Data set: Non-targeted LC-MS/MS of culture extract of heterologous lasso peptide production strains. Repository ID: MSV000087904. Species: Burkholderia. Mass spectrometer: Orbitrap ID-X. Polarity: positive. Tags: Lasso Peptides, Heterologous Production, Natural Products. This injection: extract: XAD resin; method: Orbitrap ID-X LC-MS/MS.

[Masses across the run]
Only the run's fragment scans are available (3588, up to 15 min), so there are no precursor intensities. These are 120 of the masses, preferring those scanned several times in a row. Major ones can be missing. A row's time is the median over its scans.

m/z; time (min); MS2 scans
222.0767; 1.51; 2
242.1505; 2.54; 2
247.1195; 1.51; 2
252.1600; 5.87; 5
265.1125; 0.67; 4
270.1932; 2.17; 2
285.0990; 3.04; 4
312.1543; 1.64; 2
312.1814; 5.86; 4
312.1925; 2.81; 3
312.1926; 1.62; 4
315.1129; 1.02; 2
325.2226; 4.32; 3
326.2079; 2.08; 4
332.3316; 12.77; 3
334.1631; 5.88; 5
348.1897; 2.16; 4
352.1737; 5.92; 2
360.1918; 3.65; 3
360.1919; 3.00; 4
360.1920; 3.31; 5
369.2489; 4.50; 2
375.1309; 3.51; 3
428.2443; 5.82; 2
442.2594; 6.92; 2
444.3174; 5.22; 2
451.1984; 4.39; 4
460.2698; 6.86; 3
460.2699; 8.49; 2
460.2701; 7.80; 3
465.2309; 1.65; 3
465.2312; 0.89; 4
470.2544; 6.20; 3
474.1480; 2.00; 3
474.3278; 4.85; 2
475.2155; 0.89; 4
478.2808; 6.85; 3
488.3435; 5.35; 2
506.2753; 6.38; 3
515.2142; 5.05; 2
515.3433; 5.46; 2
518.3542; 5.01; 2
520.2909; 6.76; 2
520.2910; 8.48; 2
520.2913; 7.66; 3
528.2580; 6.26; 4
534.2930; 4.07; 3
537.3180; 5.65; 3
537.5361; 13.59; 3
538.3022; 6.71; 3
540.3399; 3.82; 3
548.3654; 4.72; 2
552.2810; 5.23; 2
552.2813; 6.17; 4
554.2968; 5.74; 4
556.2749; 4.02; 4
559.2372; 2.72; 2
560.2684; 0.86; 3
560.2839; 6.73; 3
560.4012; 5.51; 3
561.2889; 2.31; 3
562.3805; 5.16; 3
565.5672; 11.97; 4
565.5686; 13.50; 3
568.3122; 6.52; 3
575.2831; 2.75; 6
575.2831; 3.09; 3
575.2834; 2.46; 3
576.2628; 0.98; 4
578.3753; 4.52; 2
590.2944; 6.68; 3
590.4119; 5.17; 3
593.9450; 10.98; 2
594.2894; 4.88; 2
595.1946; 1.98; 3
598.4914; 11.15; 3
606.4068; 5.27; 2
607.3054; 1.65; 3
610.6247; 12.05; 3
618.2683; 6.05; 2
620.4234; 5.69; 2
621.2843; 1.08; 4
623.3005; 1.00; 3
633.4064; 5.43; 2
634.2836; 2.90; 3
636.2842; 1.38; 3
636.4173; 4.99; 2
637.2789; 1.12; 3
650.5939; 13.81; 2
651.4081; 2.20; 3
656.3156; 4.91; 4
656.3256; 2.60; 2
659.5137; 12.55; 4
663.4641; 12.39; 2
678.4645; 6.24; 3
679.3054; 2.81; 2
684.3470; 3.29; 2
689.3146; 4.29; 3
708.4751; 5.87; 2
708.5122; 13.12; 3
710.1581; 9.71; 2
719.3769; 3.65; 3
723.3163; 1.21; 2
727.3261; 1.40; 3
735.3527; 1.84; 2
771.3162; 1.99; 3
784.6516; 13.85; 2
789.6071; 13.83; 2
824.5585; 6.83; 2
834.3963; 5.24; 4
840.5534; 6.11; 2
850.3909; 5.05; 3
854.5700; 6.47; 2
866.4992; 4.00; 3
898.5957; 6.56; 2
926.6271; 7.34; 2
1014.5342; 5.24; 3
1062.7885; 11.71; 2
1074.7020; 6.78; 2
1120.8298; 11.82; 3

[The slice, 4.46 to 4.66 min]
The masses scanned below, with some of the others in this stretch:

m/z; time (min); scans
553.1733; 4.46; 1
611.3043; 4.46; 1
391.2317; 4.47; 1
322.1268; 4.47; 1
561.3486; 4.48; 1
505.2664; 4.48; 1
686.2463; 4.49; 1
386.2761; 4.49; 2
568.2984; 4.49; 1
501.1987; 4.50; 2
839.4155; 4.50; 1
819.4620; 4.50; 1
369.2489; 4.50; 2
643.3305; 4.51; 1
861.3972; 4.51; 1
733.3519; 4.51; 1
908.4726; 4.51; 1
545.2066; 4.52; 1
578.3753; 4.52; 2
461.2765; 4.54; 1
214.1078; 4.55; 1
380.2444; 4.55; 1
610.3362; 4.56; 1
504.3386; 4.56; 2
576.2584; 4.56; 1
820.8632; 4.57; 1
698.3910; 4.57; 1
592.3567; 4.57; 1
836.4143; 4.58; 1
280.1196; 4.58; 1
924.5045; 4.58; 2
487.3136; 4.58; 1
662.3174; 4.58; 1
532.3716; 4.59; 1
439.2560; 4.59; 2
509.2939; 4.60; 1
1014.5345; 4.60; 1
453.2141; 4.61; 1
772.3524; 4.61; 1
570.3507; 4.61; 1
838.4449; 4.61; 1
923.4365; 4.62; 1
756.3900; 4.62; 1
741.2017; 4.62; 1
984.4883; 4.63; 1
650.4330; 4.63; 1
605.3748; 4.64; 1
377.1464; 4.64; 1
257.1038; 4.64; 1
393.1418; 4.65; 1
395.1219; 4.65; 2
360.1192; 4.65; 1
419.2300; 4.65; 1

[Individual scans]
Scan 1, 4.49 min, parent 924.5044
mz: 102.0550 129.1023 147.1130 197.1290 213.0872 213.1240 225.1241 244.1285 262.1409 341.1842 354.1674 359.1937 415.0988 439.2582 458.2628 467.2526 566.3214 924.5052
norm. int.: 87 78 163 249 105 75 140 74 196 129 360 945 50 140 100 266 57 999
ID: Best ion formula, uncertain: C42H70N9O14+. Another ion of the same compound would help confirm this.
Assigned peaks: 924.5052: C42H70N9O14+ (precursor) | 458.2628: C21H32N9O3+ | 354.1674: C17H20N7O2+ | 341.1842: C16H21N8O+ | 262.1409: C11H16N7O+ | 244.1285: C10H18N3O4+ | 225.1241: C11H17N2O3+ | 213.1240: C10H17N2O3+ | 213.0872: C9H13N2O4+ | 197.1290: C10H17N2O2+ | 147.1130: C6H15N2O2+ | 129.1023: C6H13N2O+ | 102.0550: C4H8NO2+

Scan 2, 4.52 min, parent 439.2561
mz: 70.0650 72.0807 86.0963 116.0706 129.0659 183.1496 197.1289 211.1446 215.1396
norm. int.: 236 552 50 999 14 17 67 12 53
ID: Likely formula C21H34N4O6 ([M+H]+, ion C21H35N4O6+).
Assigned peaks: 215.1396: C10H19N2O3+ | 197.1289: C10H17N2O2+ | 116.0706: C5H10NO2+ | 86.0963: C5H12N+ | 72.0807: C4H10N+ | 70.0650: C4H8N+

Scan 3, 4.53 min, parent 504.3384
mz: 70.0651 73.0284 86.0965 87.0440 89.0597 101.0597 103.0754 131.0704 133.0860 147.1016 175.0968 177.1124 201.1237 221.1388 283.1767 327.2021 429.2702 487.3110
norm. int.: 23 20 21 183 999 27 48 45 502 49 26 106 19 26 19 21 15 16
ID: Likely formula C22H46O11 ([M+NH4]+, ion C22H50NO11+). Likely class: Organooxygen compounds.
Assigned peaks: 177.1124: C8H17O4+ | 147.1016: C7H15O3+ | 131.0704: C6H11O3+ | 103.0754: C5H11O2+ | 89.0597: C4H9O2+ | 87.0440: C4H7O2+
Candidates for C22H46O11 [M+NH4]+, with the chance of each: CCOCCOCCOCCOCCOCCOCCOCCOCCOCCOCCO: 0.61 | OCCOCCOCCOCCOCCCCOCCOCCOCCOCCOCCO: 0.03 | none of these: 0.36

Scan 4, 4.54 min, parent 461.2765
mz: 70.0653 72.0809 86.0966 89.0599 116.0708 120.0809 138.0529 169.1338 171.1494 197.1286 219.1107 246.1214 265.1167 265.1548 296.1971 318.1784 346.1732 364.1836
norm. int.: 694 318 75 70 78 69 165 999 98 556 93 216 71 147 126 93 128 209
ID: Likely formula C24H36N4O5 ([M+H]+, ion C24H37N4O5+). Likely class: Polypeptides.
Assigned peaks: 296.1971: C15H26N3O3+ | 265.1548: C14H21N2O3+ | 197.1286: C10H17N2O2+ | 171.1494: C9H19N2O+ | 169.1338: C9H17N2O+ | 120.0809: C8H10N+ | 116.0708: C5H10NO2+ | 86.0966: C5H12N+ | 72.0809: C4H10N+ | 70.0653: C4H8N+

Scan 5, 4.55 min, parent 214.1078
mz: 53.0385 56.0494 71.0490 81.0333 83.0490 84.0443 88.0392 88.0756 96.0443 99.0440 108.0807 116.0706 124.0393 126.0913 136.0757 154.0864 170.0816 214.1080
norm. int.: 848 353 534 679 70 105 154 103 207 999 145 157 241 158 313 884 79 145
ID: Ion formula C10H16NO4+; adduct and structure open.
Assigned peaks: 214.1080: C10H16NO4+ (precursor) | 170.0816: C8H12NO3+ | 154.0864: C8H12NO2+ | 136.0757: C8H10NO+ | 126.0913: C7H12NO+ | 124.0393: C6H6NO2+ | 116.0706: C5H10NO2+ | 108.0807: C7H10N+ | 99.0440: C5H7O2+ | 96.0443: C5H6NO+ | 88.0756: C4H10NO+ | 88.0392: C3H6NO2+ | 84.0443: C4H6NO+ | 83.0490: C5H7O+ | 81.0333: C5H5O+ | 71.0490: C4H7O+ | 56.0494: C3H6N+ | 53.0385: C4H5+

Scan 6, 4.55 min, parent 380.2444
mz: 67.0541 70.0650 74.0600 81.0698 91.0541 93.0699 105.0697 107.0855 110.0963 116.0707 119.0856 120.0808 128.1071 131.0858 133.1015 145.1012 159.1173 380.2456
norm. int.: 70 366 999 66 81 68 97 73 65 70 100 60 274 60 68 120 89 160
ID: Ion formula C21H34NO5+; adduct and structure open.
Assigned peaks: 380.2456: C21H34NO5+ (precursor) | 159.1173: C12H15+ | 145.1012: C11H13+ | 131.0858: C10H11+ | 128.1071: C7H14NO+ | 120.0808: C8H10N+ | 119.0856: C9H11+ | 116.0707: C5H10NO2+ | 110.0963: C7H12N+ | 107.0855: C8H11+ | 105.0697: C8H9+ | 93.0699: C7H9+ | 91.0541: C7H7+ | 81.0698: C6H9+ | 74.0600: C3H8NO+ | 70.0650: C4H8N+ | 67.0541: C5H7+

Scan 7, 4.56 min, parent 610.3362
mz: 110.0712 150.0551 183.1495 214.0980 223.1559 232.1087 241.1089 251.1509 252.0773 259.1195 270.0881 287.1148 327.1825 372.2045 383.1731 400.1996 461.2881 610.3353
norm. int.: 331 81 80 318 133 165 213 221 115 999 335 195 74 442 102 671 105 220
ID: Likely formula C31H43N7O6 ([M+H]+, ion C31H44N7O6+).
Assigned peaks: 610.3353: C31H44N7O6+ (precursor) | 461.2881: C23H37N6O4+ | 383.1731: C22H25NO5+• | 372.2045: C21H28N2O4+• | 327.1825: C18H23N4O2+ | 287.1148: C14H15N4O3+ | 270.0881: C14H12N3O3+ | 259.1195: C13H15N4O2+ | 252.0773: C14H10N3O2+ | 251.1509: C12H19N4O2+ | 241.1089: C13H13N4O+ | 232.1087: C12H14N3O2+ | 223.1559: C11H19N4O+ | 214.0980: C12H12N3O+ | 183.1495: C10H19N2O+ | 150.0551: C8H8NO2+ | 110.0712: C5H8N3+

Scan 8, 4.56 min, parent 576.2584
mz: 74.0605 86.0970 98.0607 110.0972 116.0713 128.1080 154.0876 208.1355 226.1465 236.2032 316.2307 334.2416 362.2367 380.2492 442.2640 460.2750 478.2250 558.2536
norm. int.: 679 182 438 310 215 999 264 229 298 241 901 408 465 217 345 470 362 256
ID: Fragments with one fitting formula: 86.0970 C5H12N+, 74.0605 C3H8NO+. Commonly read as 86.0970 (leucine or isoleucine immonium), though other structures fit.

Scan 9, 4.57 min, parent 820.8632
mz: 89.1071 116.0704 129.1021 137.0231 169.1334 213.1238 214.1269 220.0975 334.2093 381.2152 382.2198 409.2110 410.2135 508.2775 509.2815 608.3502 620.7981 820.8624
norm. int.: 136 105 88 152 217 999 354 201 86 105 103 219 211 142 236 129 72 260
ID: Fragments with one fitting formula: 169.1334 C9H17N2O+, 129.1021 C6H13N2O+, 116.0704 C5H10NO2+, 89.1071 C4H13N2+.

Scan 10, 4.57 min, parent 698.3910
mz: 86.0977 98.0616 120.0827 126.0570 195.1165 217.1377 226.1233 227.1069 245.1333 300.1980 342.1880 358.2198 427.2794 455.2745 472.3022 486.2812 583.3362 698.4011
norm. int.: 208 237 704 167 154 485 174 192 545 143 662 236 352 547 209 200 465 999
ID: Best ion formula, uncertain: C35H52N7O8+. A better scan would help confirm this.
Assigned peaks: 455.2745: C23H39N2O7+ | 427.2794: C22H39N2O6+ | 358.2198: C14H28N7O4+ | 245.1333: C19H17+ | 227.1069: C15H15O2+ | 226.1233: C15H16NO+ | 195.1165: C15H15+

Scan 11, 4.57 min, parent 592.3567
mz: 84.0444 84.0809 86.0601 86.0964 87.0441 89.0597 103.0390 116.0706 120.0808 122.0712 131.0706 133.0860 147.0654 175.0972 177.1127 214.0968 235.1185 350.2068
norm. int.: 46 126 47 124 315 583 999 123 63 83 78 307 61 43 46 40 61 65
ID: Likely formula C25H50O14 ([M+NH4]+, ion C25H54NO14+). Likely class: Carboxylic acids and derivatives.
Assigned peaks: 235.1185: C10H19O6+ | 177.1127: C8H17O4+ | 175.0972: C8H15O4+ | 147.0654: C6H11O4+ | 131.0706: C6H11O3+ | 103.0390: C4H7O3+ | 89.0597: C4H9O2+ | 87.0441: C4H7O2+
Candidates for C25H50O14 [M+NH4]+, with the chance of each: COC(=O)COCCOCCOCCOCCOCCOCCOCCOCCOCCOCCOCCO: 0.17 | none of these: 0.83

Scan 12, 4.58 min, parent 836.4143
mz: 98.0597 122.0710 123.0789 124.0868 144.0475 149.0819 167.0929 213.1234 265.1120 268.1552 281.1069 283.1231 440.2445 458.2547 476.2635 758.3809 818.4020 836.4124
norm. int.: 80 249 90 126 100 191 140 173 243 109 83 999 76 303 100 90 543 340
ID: Mass differences fit H2O to 818.4020. Fragments with one fitting formula: 167.0929 C7H11N4O+, 149.0819 C7H9N4+, 124.0868 C6H10N3+, 122.0710 C6H8N3+, 98.0597 C5H8NO+.

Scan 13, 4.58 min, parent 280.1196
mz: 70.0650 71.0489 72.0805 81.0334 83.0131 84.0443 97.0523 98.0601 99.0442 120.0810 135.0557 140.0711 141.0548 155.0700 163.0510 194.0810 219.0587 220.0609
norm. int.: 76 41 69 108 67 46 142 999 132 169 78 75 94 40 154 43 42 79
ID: Best ion formula, uncertain: C14H18NO5+.
Assigned peaks: 220.0609: C11H10NO4+ | 194.0810: C10H12NO3+ | 141.0548: C7H9O3+ | 140.0711: C7H10NO2+ | 120.0810: C8H10N+ | 99.0442: C5H7O2+ | 98.0601: C5H8NO+ | 84.0443: C4H6NO+ | 83.0131: C4H3O2+ | 81.0334: C5H5O+ | 72.0805: C4H10N+ | 71.0489: C4H7O+ | 70.0650: C4H8N+

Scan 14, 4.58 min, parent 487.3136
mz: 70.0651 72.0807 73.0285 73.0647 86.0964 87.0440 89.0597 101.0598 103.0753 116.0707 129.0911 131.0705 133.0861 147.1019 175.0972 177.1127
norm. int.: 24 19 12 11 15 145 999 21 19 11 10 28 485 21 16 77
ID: Comes out with scan 3, and the two masses fit one molecule, C22H46O11, as [M+NH4]+ there and [M+H]+ here. That would make the ion C22H47O11+.
Assigned peaks: 177.1127: C8H17O4+ | 89.0597: C4H9O2+ | 87.0440: C4H7O2+

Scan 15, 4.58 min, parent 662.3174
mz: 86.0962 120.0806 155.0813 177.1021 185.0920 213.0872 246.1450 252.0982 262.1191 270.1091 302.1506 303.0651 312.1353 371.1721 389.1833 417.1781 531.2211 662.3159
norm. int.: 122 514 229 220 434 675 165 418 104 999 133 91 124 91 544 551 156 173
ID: Likely formula C30H43N7O10 ([M+H]+, ion C30H44N7O10+). Likely class: Polypeptides.
Assigned peaks: 662.3159: C30H44N7O10+ (precursor) | 371.1721: C19H23N4O4+ | 312.1353: C17H18N3O3+ | 303.0651: C19H11O4+ | 302.1506: C16H20N3O3+ | 262.1191: C13H16N3O3+ | 252.0982: C11H14N3O4+ | 246.1450: C10H20N3O4+ | 213.0872: C9H13N2O4+ | 185.0920: C8H13N2O3+ | 177.1021: C10H13N2O+ | 155.0813: C7H11N2O2+ | 120.0806: C8H10N+ | 86.0962: C5H12N+

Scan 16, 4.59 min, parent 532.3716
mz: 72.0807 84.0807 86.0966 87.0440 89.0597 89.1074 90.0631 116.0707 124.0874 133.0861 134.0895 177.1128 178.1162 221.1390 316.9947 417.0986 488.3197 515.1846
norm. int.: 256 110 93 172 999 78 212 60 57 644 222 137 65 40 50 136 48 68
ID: Best ion formula, uncertain: C24H54NO11+.
Assigned peaks: 221.1390: C10H21O5+ | 177.1128: C8H17O4+ | 89.0597: C4H9O2+ | 87.0440: C4H7O2+

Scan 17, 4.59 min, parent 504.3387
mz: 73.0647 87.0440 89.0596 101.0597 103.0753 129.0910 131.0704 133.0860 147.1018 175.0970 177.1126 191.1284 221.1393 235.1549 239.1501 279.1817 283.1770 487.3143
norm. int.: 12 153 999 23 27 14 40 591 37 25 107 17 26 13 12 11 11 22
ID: Likely formula C22H46O11 ([M+NH4]+, ion C22H50NO11+). Likely class: Organooxygen compounds.
Assigned peaks: 177.1126: C8H17O4+ | 131.0704: C6H11O3+ | 89.0596: C4H9O2+ | 87.0440: C4H7O2+
Candidates for C22H46O11 [M+NH4]+, with the chance of each: CCOCCOCCOCCOCCOCCOCCOCCOCCOCCOCCO: 0.61 | OCCOCCOCCOCCOCCCCOCCOCCOCCOCCOCCO: 0.03 | none of these: 0.36

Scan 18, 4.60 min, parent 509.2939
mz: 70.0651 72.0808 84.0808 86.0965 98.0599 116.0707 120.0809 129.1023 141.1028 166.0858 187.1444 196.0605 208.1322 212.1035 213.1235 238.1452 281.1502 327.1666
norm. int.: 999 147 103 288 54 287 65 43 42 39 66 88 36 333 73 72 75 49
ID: Elutes with scan 3, and together they fit one molecule, C22H46O11, as [M+NH4]+ there and [M+Na]+ here. Without that clue: Best ion formula, uncertain: C23H42N4NaO7+. Another ion of the same compound would help confirm this.
Assigned peaks: 327.1666: C14H23N4O5+ | 281.1502: C14H21N2O4+ | 213.1235: C10H17N2O3+ | 212.1035: C9H14N3O3+ | 196.0605: C9H10NO4+ | 187.1444: C9H19N2O2+ | 141.1028: C7H13N2O+ | 129.1023: C6H13N2O+ | 120.0809: C8H10N+ | 116.0707: C5H10NO2+ | 98.0599: C5H8NO+ | 86.0965: C5H12N+ | 84.0808: C5H10N+ | 72.0808: C4H10N+ | 70.0651: C4H8N+

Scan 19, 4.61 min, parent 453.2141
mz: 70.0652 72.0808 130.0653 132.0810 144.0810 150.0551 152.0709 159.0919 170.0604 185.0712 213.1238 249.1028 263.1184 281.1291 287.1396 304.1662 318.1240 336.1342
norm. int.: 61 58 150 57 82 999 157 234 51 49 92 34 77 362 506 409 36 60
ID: Best ion formula, uncertain: C24H29N4O5+.
Assigned peaks: 336.1342: C19H18N3O3+ | 304.1662: C16H22N3O3+ | 287.1396: C16H19N2O3+ | 281.1291: C17H17N2O2+ | 263.1184: C17H15N2O+ | 213.1238: C10H17N2O3+ | 185.0712: C11H9N2O+ | 170.0604: C11H8NO+ | 159.0919: C10H11N2+ | 152.0709: C8H10NO2+ | 150.0551: C8H8NO2+ | 144.0810: C10H10N+ | 132.0810: C9H10N+ | 130.0653: C9H8N+ | 72.0808: C4H10N+ | 70.0652: C4H8N+

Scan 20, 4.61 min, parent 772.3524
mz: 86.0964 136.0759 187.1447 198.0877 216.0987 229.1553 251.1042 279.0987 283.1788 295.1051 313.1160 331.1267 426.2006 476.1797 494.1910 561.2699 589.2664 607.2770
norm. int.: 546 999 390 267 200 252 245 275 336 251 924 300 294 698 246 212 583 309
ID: Fragments with one fitting formula: 136.0759 C8H10NO+, 86.0964 C5H12N+. Commonly read as 136.0759 (tyrosine immonium), 86.0964 (leucine or isoleucine immonium), though other structures fit.

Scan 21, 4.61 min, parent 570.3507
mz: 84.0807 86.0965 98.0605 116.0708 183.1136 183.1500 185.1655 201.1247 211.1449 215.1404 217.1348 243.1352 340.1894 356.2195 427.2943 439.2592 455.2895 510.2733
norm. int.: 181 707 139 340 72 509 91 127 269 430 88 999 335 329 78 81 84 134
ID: Best ion formula, uncertain: C27H48N5O8+.
Assigned peaks: 439.2592: C26H35N2O4+ | 356.2195: C19H32O6+• | 211.1449: C11H19N2O2+ | 185.1655: C10H21N2O+ | 183.1500: C10H19N2O+ | 183.1136: C9H15N2O2+ | 116.0708: C5H10NO2+ | 98.0605: C5H8NO+ | 86.0965: C5H12N+ | 84.0807: C5H10N+
Candidates for C27H47N5O8 [M+H]+, with the chance of each: CC(C)CC(NC(=O)C(CC(C)C)NC(=O)C1CCCN1C(=O)C(N)C(C)C)C(=O)NC(CCC(=O)O)C(=O)O: 0.06 | CCC(C)C(N)C(=O)NC(CCC(=O)O)C(=O)NC(CC(C)C)C(=O)NC(C(=O)N1CCCC1C(=O)O)C(C)C (in silico): 0.05 | none of these: 0.89

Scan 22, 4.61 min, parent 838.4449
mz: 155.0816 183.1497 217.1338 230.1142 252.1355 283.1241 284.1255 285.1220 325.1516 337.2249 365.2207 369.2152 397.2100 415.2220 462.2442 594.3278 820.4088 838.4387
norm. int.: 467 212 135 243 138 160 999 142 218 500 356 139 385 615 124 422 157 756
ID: Fragments with one fitting formula: 155.0816 C7H11N2O2+.

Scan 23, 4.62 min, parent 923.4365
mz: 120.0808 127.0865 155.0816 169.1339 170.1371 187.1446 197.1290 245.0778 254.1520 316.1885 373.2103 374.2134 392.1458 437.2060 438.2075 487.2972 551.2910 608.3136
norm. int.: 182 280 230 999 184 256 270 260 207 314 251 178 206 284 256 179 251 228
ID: Fragments with one fitting formula: 169.1339 C9H17N2O+, 155.0816 C7H11N2O2+, 127.0865 C6H11N2O+, 120.0808 C8H10N+. Commonly read as 120.0808 (phenylalanine immonium), though other structures fit.

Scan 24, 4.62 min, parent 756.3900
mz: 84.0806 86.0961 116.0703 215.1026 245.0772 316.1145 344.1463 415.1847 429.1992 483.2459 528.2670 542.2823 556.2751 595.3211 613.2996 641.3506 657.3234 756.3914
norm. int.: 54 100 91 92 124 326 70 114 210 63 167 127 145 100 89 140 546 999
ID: Tentative formulas, best first: C34H59N3NaO14+ 0.59. The first would be C34H59N3O14 as [M+Na]+. If C34H59N3NaO14+: peaks explained: 657.3234 C31H49N2O13+, 556.2751 C27H42NO11+, 542.2823 C23H44NO13+, 528.2670 C22H42NO13+, 429.1992 C21H30N2NaO6+, 415.1847 C20H28N2NaO6+, 316.1145 C12H18N3O7+, 245.0772 C9H13N2O6+, 215.1026 C9H15N2O4+, 116.0703 C5H10NO2+, 86.0961 C5H12N+, 84.0806 C5H10N+.

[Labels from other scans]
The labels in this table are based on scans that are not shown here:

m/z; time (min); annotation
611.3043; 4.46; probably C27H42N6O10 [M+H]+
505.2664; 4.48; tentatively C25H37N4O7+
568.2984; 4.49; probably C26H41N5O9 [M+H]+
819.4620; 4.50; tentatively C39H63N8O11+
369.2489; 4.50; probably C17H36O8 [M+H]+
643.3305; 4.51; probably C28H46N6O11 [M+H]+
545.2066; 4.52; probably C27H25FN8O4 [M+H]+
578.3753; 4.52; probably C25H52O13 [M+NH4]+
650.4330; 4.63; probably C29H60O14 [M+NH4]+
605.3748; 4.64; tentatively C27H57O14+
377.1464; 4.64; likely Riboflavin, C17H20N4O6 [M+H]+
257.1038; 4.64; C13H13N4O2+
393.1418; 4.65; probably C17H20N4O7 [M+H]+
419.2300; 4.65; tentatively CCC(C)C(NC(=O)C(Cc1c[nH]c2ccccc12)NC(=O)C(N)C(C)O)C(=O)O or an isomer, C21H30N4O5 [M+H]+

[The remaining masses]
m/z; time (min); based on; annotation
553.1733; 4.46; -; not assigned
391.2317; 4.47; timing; probably [M+Na]+ of the molecule that gives 369.2489 (C17H36O8)
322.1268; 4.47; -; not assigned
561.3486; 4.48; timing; probably [M+H]+ of the molecule that gives 578.3753 (C25H52O13)
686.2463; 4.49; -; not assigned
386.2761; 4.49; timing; probably [M+NH4]+ of the molecule that gives 369.2489 (C17H36O8)
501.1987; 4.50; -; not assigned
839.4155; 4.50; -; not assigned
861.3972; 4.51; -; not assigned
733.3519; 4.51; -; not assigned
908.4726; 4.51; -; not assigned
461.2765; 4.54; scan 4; probably C24H36N4O5 [M+H]+
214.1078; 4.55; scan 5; C10H16NO4+
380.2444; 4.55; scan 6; C21H34NO5+
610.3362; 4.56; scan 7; probably C31H43N7O6 [M+H]+
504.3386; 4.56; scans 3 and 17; probably C22H46O11 [M+NH4]+, in a PEG-type series, so probably a contaminant
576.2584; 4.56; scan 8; not assigned
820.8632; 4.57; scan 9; not assigned
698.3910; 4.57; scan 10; tentatively C35H52N7O8+
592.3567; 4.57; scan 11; probably C25H50O14 [M+NH4]+
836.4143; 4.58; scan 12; not assigned
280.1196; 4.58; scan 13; tentatively C14H18NO5+
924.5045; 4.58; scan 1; tentatively C42H70N9O14+
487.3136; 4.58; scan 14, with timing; probably [M+H]+ of the molecule that gives 504.3386 (C22H46O11), in a PEG-type series, so probably a contaminant
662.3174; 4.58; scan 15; probably C30H43N7O10 [M+H]+
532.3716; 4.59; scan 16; tentatively C24H54NO11+
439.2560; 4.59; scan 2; probably C21H34N4O6 [M+H]+
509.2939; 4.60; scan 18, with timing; tentatively C23H42N4NaO7+, though it may just be [M+Na]+ of the molecule that gives 504.3386 (C22H46O11)
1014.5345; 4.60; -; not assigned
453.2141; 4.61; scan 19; tentatively C24H29N4O5+
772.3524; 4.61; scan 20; not assigned
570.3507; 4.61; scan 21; tentatively C27H48N5O8+
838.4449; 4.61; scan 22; not assigned
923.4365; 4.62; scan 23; not assigned
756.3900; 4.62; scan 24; not assigned
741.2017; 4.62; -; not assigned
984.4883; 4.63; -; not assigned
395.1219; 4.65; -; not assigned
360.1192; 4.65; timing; probably [M+H-NH3]+ of the molecule that gives 377.1464 (likely Riboflavin)

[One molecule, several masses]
- At 4.50 min, 3 masses probably come from one molecule, C17H36O8: 369.2489 [M+H]+, 391.2317 [M+Na]+ and 386.2761 [M+NH4]+.
- At 4.52 min, 2 masses probably come from one molecule, C25H52O13: 578.3753 [M+NH4]+ and 561.3486 [M+H]+.
- At 4.56 min, 2 masses probably come from one molecule, C22H46O11, in a PEG-type series, so probably a contaminant: 504.3386 [M+NH4]+ and 487.3136 [M+H]+.
- At 4.64 min, 2 masses probably come from one molecule, likely Riboflavin (C17H20N4O6): 377.1464 [M+H]+ and 360.1192 [M+H-NH3]+.